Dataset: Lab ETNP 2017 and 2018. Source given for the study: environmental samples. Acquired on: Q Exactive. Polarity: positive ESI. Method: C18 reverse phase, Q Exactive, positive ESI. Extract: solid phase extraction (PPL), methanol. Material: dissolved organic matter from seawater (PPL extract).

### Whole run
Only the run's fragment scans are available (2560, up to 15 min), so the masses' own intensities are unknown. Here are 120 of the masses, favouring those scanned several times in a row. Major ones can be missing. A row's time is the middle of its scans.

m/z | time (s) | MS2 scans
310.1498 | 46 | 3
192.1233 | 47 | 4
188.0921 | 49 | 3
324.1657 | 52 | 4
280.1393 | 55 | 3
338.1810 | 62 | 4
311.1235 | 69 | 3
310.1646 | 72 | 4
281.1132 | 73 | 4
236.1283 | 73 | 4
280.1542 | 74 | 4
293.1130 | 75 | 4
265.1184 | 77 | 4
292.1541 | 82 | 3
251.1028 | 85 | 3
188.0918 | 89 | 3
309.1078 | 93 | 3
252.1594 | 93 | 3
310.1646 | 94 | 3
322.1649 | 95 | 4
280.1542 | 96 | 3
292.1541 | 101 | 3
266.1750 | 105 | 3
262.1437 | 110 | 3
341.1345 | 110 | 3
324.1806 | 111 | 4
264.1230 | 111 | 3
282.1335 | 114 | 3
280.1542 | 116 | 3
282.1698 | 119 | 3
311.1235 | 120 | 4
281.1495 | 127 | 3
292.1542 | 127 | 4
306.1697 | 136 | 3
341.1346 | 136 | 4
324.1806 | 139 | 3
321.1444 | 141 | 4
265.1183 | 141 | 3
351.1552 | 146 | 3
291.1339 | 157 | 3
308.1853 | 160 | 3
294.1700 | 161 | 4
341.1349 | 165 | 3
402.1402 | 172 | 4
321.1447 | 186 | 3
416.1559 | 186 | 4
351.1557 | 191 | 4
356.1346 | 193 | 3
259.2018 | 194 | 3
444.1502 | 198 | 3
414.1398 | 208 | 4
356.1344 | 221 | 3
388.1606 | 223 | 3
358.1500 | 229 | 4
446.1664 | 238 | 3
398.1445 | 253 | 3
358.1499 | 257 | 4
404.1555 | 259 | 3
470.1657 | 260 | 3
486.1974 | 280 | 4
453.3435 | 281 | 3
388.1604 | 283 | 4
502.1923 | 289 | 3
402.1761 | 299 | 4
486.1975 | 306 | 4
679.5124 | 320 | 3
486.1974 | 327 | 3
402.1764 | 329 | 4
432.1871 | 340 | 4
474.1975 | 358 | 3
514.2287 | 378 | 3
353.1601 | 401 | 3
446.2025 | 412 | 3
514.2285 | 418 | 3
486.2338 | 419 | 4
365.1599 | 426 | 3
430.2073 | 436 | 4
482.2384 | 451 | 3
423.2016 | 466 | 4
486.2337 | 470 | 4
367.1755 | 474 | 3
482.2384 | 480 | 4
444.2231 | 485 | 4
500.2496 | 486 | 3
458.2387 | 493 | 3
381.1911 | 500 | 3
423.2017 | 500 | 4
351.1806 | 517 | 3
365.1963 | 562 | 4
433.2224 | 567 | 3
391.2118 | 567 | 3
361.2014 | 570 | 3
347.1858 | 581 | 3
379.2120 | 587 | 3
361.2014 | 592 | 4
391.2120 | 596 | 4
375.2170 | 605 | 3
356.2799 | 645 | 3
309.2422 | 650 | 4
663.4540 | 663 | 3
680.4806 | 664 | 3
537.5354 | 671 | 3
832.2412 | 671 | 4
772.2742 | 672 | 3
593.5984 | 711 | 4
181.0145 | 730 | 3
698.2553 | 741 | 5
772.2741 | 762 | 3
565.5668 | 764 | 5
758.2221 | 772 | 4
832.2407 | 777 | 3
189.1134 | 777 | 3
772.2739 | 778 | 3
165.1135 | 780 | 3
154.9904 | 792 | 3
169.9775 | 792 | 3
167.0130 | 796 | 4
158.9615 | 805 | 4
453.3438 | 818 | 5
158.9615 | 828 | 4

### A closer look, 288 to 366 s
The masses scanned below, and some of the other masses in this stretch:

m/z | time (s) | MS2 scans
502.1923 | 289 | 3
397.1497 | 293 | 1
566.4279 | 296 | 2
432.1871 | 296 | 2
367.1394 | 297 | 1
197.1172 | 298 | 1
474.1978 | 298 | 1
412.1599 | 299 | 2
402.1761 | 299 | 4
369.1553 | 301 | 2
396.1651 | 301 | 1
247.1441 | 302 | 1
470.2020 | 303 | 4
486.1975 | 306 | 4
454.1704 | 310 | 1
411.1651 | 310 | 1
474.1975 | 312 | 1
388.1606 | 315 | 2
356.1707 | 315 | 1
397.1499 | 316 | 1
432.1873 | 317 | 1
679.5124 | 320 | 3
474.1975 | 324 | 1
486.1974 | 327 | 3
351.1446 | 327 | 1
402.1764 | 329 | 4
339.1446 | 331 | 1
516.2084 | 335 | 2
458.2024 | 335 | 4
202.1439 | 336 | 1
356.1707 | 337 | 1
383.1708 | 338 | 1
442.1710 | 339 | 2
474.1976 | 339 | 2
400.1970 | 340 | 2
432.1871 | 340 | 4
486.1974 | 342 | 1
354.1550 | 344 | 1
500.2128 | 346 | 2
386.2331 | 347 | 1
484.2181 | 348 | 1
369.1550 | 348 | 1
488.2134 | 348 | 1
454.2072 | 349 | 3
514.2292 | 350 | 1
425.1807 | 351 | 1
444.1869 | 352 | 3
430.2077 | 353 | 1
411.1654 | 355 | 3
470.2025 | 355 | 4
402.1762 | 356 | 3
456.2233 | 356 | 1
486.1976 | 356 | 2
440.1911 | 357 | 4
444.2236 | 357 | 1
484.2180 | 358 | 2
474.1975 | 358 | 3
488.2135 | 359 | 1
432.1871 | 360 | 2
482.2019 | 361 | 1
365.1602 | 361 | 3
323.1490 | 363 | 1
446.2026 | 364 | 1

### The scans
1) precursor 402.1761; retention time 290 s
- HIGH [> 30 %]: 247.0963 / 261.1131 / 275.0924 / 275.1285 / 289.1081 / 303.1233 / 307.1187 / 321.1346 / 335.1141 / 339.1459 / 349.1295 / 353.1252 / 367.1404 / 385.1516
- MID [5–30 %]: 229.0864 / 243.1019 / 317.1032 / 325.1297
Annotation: Ion C18H28NO9+, likely [M+NH4]+ of C18H24O9; structure open. Confidence 0.99.
Peak formulas, by exact mass:
243.1019: C15H15O3+
261.1131: C15H17O4+
275.0924: C15H15O5+
275.1285: C16H19O4+
289.1081: C16H17O5+
303.1233: C17H19O5+
307.1187: C16H19O6+
317.1032: C17H17O6+
321.1346: C17H21O6+
349.1295: C18H21O7+

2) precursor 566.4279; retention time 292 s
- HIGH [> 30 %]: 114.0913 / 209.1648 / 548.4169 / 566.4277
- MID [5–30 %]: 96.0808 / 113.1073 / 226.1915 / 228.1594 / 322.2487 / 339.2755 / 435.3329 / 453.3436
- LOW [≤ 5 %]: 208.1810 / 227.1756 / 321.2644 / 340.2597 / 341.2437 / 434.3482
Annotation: Tentatively O=C1CCCCCNC(=O)CCCCCNC(=O)CCCCCNC(=O)CCCCCNC(=O)CCCCCN1 (C30H55N5O5, [M+H]+). Confidence 0.58.
Candidates for C30H55N5O5 [M+H]+, with the chance of each:
O=C1CCCCCNC(=O)CCCCCNC(=O)CCCCCNC(=O)CCCCCNC(=O)CCCCCN1: 0.58
none of these: 0.42
Peak formulas, by exact mass:
96.0808: C6H10N+
113.1073: C6H13N2+
114.0913: C6H12NO+
208.1810: C12H22N3+
209.1648: C12H21N2O+
226.1915: C12H24N3O+
227.1756: C12H23N2O2+
228.1594: C12H22NO3+
322.2487: C18H32N3O2+
339.2755: C18H35N4O2+
340.2597: C18H34N3O3+
341.2437: C18H33N2O4+
434.3482: C24H44N5O2+
435.3329: C24H43N4O3+
453.3436: C24H45N4O4+
548.4169: C30H54N5O4+
566.4277: C30H56N5O5+ precursor

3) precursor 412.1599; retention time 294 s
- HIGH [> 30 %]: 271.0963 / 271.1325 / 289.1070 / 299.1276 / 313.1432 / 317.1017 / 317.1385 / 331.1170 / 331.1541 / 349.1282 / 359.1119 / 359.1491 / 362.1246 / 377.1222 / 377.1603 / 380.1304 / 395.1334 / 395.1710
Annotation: Composition C19H26NO9+; not identified further. Confidence 0.94.
Peak formulas, by exact mass:
271.0963: C16H15O4+
271.1325: C17H19O3+
289.1070: C16H17O5+
299.1276: C18H19O4+
317.1017: C17H17O6+
317.1385: C18H21O5+
331.1170: C18H19O6+
349.1282: C18H21O7+
359.1119: C19H19O7+
362.1246: C18H20NO7+
377.1222: C19H21O8+
395.1334: C19H23O9+

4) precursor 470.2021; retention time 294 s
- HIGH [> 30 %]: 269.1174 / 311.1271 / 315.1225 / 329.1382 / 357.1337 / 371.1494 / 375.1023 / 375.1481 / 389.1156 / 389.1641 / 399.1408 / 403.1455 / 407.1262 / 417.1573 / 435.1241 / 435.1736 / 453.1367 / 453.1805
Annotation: Ion C22H32NO10+, likely [M+NH4]+ of C22H28O10; structure open.

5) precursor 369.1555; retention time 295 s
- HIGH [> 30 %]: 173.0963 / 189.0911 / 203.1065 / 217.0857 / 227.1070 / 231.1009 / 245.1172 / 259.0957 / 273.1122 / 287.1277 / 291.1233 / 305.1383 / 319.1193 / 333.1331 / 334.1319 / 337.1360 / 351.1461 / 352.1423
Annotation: Ion C18H25O8+, likely [M+H]+ of C18H24O8; structure open. Confidence 0.86.
Peak formulas, by exact mass:
173.0963: C12H13O+
189.0911: C12H13O2+
203.1065: C13H15O2+
217.0857: C13H13O3+
227.1070: C15H15O2+
231.1009: C14H15O3+
245.1172: C15H17O3+
259.0957: C15H15O4+
273.1122: C16H17O4+
287.1277: C17H19O4+
291.1233: C16H19O5+
305.1383: C17H21O5+
333.1331: C18H21O6+

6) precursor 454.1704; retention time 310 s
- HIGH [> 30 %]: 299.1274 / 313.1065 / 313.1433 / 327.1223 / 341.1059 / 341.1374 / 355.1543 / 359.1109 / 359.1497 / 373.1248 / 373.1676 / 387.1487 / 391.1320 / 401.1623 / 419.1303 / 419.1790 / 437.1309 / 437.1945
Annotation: Ion formula probably C21H28NO10+.

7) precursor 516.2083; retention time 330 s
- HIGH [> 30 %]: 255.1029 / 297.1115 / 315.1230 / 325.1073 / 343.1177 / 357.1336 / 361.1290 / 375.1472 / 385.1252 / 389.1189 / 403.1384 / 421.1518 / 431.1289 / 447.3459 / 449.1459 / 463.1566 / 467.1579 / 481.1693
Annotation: Ion C23H34NO12+, likely [M+NH4]+ of C23H30O12; structure open.

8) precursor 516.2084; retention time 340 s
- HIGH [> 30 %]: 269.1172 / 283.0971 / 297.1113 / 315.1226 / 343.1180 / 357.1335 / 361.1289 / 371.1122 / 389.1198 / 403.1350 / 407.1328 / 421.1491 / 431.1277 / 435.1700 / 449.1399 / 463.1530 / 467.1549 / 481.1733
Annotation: Ion formula probably C23H34NO12+.

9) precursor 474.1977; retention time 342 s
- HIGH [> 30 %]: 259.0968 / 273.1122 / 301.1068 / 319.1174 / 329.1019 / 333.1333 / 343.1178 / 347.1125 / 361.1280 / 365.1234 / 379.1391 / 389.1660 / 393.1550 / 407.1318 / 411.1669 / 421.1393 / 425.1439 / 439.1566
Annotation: Ion C21H32NO11+, likely [M+NH4]+ of C21H28O11; structure open. Confidence 0.89.
Peak formulas, by exact mass:
259.0968: C15H15O4+
329.1019: C18H17O6+
333.1333: C18H21O6+
343.1178: C19H19O6+
347.1125: C18H19O7+
361.1280: C19H21O7+
365.1234: C18H21O8+
379.1391: C19H23O8+
393.1550: C20H25O8+
425.1439: C20H25O10+

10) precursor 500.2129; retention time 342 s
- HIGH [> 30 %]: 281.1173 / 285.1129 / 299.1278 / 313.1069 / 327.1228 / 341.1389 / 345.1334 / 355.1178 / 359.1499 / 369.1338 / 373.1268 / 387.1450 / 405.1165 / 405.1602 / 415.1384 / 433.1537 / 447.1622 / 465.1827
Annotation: Ion formula probably C23H34NO11+.

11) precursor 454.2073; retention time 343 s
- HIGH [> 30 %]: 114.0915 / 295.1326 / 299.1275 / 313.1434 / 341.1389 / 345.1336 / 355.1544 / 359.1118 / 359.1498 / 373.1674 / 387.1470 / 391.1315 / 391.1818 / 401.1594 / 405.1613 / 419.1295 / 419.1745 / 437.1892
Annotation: Composition C22H32NO9+; not identified further. This ion alone may not settle the call.

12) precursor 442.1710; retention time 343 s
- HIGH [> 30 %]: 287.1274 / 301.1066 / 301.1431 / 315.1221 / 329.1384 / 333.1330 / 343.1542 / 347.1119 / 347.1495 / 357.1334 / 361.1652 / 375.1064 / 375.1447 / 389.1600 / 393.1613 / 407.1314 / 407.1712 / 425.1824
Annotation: Ion C20H28NO10+, likely [M+NH4]+ of C20H24O10; structure open. Confidence 0.94.
Peak formulas, by exact mass:
287.1274: C17H19O4+
301.1066: C17H17O5+
301.1431: C18H21O4+
315.1221: C18H19O5+
329.1384: C19H21O5+
333.1330: C18H21O6+
347.1119: C18H19O7+
347.1495: C19H23O6+
375.1064: C19H19O8+

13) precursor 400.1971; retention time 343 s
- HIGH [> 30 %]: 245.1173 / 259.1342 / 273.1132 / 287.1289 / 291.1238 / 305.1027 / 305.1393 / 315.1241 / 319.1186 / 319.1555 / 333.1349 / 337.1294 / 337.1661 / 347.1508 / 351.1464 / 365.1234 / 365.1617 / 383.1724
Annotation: Ion C19H30NO8+, likely [M+NH4]+ of C19H26O8; structure open.

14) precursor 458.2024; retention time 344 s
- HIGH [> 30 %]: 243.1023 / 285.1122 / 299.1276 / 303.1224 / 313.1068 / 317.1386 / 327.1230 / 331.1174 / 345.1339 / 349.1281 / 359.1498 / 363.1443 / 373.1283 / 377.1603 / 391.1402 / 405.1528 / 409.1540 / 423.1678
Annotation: Composition C21H32NO10+; not identified further. Confidence 1.00.
Peak formulas, by exact mass:
243.1023: C15H15O3+
299.1276: C18H19O4+
313.1068: C18H17O5+
317.1386: C18H21O5+
327.1230: C19H19O5+
331.1174: C18H19O6+
345.1339: C19H21O6+
349.1281: C18H21O7+
359.1498: C20H23O6+
363.1443: C19H23O7+
373.1283: C20H21O7+
377.1603: C20H25O7+
391.1402: C20H23O8+
405.1528: C21H25O8+

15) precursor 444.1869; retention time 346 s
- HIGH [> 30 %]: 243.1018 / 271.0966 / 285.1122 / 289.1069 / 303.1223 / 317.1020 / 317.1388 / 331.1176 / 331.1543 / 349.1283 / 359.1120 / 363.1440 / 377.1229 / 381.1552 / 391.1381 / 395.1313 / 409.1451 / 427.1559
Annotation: Ion C20H30NO10+, likely [M+NH4]+ of C20H26O10; structure open. Confidence 0.99.
Peak formulas, by exact mass:
243.1018: C15H15O3+
285.1122: C17H17O4+
303.1223: C17H19O5+
317.1020: C17H17O6+
317.1388: C18H21O5+
331.1176: C18H19O6+
331.1543: C19H23O5+
349.1283: C18H21O7+
359.1120: C19H19O7+
363.1440: C19H23O7+
377.1229: C19H21O8+
381.1552: C19H25O8+
391.1381: C20H23O8+

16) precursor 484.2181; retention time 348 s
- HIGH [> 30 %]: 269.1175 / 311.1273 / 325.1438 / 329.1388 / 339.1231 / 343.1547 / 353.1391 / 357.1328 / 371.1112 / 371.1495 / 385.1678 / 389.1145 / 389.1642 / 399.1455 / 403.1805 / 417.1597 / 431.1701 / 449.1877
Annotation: Ion C23H34NO10+, likely [M+NH4]+ of C23H30O10; structure open.

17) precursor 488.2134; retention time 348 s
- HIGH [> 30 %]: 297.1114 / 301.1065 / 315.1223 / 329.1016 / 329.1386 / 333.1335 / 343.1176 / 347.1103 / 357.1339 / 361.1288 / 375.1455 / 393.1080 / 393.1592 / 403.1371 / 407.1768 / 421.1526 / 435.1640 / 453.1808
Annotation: Ion formula probably C22H34NO11+.

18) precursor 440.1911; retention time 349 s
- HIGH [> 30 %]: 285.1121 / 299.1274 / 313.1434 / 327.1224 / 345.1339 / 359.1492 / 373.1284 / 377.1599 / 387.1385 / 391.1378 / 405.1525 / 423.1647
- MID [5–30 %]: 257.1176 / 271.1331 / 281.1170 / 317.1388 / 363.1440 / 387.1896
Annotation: Composition C21H30NO9+; not identified further. Confidence 0.99.
Peak formulas, by exact mass:
257.1176: C16H17O3+
271.1331: C17H19O3+
281.1170: C18H17O3+
299.1274: C18H19O4+
313.1434: C19H21O4+
317.1388: C18H21O5+
327.1224: C19H19O5+
345.1339: C19H21O6+
359.1492: C20H23O6+
363.1440: C19H23O7+
373.1284: C20H21O7+
377.1599: C20H25O7+
387.1896: C18H29NO8+•
391.1378: C20H23O8+
423.1647: C21H27O9+

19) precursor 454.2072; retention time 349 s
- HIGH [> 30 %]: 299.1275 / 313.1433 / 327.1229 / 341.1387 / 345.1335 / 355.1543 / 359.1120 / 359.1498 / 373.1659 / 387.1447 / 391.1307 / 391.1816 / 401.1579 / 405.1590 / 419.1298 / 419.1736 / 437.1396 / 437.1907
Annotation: Ion C22H32NO9+, likely [M+NH4]+ of C22H28O9; structure open. Confidence 0.98.
Peak formulas, by exact mass:
313.1433: C19H21O4+
327.1229: C19H19O5+
341.1387: C20H21O5+
345.1335: C19H21O6+
355.1543: C21H23O5+
359.1120: C19H19O7+
359.1498: C20H23O6+
373.1659: C21H25O6+
387.1447: C21H23O7+
401.1579: C22H25O7+

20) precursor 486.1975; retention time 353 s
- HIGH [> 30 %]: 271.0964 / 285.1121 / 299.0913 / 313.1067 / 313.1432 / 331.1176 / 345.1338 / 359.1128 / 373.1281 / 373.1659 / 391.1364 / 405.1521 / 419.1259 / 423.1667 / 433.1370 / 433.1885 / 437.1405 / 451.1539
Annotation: Ion formula probably C22H32NO11+.

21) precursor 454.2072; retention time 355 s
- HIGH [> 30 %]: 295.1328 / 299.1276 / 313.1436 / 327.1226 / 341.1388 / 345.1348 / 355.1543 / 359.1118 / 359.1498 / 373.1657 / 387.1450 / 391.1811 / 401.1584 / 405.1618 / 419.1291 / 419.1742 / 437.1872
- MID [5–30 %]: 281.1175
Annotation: Composition C22H32NO9+; not identified further. Confidence 1.00.
Peak formulas, by exact mass:
295.1328: C19H19O3+
313.1436: C19H21O4+
327.1226: C19H19O5+
341.1388: C20H21O5+
355.1543: C21H23O5+
359.1118: C19H19O7+
359.1498: C20H23O6+
373.1657: C21H25O6+
387.1450: C21H23O7+
401.1584: C22H25O7+

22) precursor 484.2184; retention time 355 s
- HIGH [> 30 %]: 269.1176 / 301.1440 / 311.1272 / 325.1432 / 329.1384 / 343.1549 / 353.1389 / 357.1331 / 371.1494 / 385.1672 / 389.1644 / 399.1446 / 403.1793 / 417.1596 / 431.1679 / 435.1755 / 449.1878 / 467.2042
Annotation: Ion C23H34NO10+, likely [M+NH4]+ of C23H30O10; structure open.

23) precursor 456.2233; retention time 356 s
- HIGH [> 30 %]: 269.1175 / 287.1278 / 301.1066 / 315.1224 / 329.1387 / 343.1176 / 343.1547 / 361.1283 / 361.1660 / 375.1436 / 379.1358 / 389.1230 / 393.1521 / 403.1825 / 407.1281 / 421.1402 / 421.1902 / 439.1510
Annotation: Composition C22H34NO9+; not identified further.

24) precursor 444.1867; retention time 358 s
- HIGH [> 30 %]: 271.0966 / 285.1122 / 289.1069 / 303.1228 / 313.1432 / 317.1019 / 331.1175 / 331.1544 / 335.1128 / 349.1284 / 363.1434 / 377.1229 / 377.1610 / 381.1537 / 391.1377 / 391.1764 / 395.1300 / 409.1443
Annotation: Ion C20H30NO10+, likely [M+NH4]+ of C20H26O10; structure open. Confidence 0.99.
Peak formulas, by exact mass:
285.1122: C17H17O4+
303.1228: C17H19O5+
313.1432: C19H21O4+
317.1019: C17H17O6+
331.1175: C18H19O6+
331.1544: C19H23O5+
335.1128: C17H19O7+
349.1284: C18H21O7+
363.1434: C19H23O7+
377.1229: C19H21O8+
381.1537: C19H25O8+
391.1377: C20H23O8+

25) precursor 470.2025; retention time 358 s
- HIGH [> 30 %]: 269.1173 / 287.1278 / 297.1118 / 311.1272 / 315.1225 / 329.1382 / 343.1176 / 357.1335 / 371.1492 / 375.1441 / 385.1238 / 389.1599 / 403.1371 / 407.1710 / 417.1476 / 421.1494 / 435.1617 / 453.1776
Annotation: Composition C22H32NO10+; not identified further. Confidence 1.00.
Peak formulas, by exact mass:
287.1278: C17H19O4+
311.1272: C19H19O4+
329.1382: C19H21O5+
343.1176: C19H19O6+
357.1335: C20H21O6+
371.1492: C21H23O6+
375.1441: C20H23O7+
389.1599: C21H25O7+
403.1371: C21H23O8+
407.1710: C21H27O8+
421.1494: C21H25O9+

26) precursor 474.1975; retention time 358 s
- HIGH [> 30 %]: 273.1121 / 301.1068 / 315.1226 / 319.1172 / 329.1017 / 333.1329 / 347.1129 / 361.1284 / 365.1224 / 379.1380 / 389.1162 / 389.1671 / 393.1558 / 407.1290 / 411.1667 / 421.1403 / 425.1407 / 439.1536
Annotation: Composition C21H32NO11+; not identified further. Confidence 0.97.
Peak formulas, by exact mass:
315.1226: C18H19O5+
329.1017: C18H17O6+
333.1329: C18H21O6+
347.1129: C18H19O7+
361.1284: C19H21O7+
365.1224: C18H21O8+
379.1380: C19H23O8+
389.1671: C17H27NO9+•
393.1558: C20H25O8+

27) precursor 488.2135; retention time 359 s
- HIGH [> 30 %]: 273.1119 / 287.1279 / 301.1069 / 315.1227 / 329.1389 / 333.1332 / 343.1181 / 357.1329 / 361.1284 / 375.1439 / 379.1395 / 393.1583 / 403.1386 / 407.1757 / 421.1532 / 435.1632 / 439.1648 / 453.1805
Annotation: Ion C22H34NO11+, likely [M+NH4]+ of C22H30O11; structure open. Confidence 0.75.
Peak formulas, by exact mass:
329.1389: C19H21O5+
343.1181: C19H19O6+
357.1329: C20H21O6+
361.1284: C19H21O7+
375.1439: C20H23O7+
379.1395: C19H23O8+
403.1386: C21H23O8+
435.1632: C22H27O9+

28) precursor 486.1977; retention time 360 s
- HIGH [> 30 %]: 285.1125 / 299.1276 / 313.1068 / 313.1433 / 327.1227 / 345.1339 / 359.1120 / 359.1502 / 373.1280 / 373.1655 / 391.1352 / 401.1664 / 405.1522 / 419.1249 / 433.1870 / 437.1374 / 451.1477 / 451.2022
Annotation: Composition C22H32NO11+; not identified further. This scan alone may not settle the call. Confidence 0.98.
Peak formulas, by exact mass:
313.1433: C19H21O4+
327.1227: C19H19O5+
345.1339: C19H21O6+
359.1120: C19H19O7+
359.1502: C20H23O6+
373.1280: C20H21O7+
373.1655: C21H25O6+
401.1664: C18H27NO9+•

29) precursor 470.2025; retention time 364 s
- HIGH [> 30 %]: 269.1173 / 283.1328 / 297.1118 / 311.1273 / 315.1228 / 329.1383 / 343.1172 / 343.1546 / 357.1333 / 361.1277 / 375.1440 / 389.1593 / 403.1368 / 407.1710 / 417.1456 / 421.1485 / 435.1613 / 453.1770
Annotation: Ion C22H32NO10+, likely [M+NH4]+ of C22H28O10; structure open. Confidence 0.98.
Peak formulas, by exact mass:
311.1273: C19H19O4+
329.1383: C19H21O5+
343.1172: C19H19O6+
343.1546: C20H23O5+
357.1333: C20H21O6+
361.1277: C19H21O7+
375.1440: C20H23O7+
389.1593: C21H25O7+
407.1710: C21H27O8+
421.1485: C21H25O9+
453.1770: C22H29O10+

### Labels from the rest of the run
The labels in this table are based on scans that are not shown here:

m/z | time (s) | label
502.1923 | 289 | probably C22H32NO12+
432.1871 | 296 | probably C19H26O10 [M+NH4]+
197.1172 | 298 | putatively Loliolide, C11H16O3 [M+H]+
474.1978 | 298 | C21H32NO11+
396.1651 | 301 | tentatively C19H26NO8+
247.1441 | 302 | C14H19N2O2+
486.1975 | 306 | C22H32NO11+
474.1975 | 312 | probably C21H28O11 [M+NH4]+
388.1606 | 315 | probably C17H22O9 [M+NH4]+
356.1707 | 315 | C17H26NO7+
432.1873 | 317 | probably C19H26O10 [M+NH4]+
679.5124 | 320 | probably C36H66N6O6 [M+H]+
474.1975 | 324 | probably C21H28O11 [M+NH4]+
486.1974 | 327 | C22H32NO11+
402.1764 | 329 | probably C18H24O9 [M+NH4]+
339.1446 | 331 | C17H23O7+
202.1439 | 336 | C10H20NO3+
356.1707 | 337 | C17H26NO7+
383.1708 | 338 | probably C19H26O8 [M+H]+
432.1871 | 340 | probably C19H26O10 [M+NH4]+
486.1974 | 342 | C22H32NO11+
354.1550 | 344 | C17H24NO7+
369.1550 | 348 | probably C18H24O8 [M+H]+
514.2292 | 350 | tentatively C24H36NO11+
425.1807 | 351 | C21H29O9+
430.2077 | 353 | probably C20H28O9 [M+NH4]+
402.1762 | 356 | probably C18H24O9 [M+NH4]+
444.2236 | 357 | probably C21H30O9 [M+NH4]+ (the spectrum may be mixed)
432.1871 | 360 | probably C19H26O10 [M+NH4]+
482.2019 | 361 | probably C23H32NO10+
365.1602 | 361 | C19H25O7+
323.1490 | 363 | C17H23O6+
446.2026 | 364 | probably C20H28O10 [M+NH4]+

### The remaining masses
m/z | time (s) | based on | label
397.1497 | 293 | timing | probably [M+H-H2O]+ of the molecule that gives 432.1871 (C19H26O10)
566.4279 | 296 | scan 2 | tentatively O=C1CCCCCNC(=O)CCCCCNC(=O)CCCCCNC(=O)CCCCCNC(=O)CCCCCN1, C30H55N5O5 [M+H]+, usually a lab contaminant
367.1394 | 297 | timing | probably [M+H-H2O]+ of the molecule that gives 402.1761 (C18H24O9)
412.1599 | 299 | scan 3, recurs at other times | C19H26NO9+ (perhaps background, or a peak's tail)
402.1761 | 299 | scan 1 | probably C18H24O9 [M+NH4]+
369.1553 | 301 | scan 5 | probably C18H24O8 [M+H]+
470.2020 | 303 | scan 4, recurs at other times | probably C22H28O10 [M+NH4]+ (perhaps background, or a peak's tail)
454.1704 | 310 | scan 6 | tentatively C21H28NO10+
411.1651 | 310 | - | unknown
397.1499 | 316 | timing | probably [M+H-H2O]+ of the molecule that gives 432.1873 (C19H26O10)
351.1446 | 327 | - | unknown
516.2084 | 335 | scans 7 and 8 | probably C23H30O12 [M+NH4]+
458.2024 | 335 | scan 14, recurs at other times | C21H32NO10+ (perhaps background, or a peak's tail)
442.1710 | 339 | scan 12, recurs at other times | probably C20H24O10 [M+NH4]+ (perhaps background, or a peak's tail)
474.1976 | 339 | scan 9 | probably C21H28O11 [M+NH4]+
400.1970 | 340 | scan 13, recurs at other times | probably C19H26O8 [M+NH4]+ (perhaps background, or a peak's tail)
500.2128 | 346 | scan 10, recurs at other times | tentatively C23H34NO11+ (perhaps background, or a peak's tail)
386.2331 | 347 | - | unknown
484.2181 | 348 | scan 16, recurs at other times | probably C23H30O10 [M+NH4]+ (perhaps background, or a peak's tail)
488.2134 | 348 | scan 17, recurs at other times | tentatively C22H34NO11+ (perhaps background, or a peak's tail)
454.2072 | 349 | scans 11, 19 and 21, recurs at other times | probably C22H28O9 [M+NH4]+ (perhaps background, or a peak's tail)
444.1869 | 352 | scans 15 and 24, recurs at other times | probably C20H26O10 [M+NH4]+ (perhaps background, or a peak's tail)
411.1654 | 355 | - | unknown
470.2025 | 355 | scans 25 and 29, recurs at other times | probably C22H28O10 [M+NH4]+ (perhaps background, or a peak's tail)
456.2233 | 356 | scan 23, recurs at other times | probably C22H34NO9+ (perhaps background, or a peak's tail)
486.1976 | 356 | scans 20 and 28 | tentatively C22H32NO11+
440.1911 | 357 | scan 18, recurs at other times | C21H30NO9+ (perhaps background, or a peak's tail)
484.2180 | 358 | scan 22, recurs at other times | probably C23H30O10 [M+NH4]+ (perhaps background, or a peak's tail)
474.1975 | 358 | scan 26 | C21H32NO11+
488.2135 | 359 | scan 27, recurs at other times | probably C22H30O11 [M+NH4]+ (perhaps background, or a peak's tail)

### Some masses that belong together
- At 296 s, 2 masses probably come from one molecule, C19H26O10: 432.1871 [M+NH4]+ and 397.1497 [M+H-H2O]+.
- At 299 s, 2 masses probably come from one molecule, C18H24O9: 402.1761 [M+NH4]+ and 367.1394 [M+H-H2O]+.
- At 317 s, 2 masses probably come from one molecule, C19H26O10: 432.1873 [M+NH4]+ and 397.1499 [M+H-H2O]+.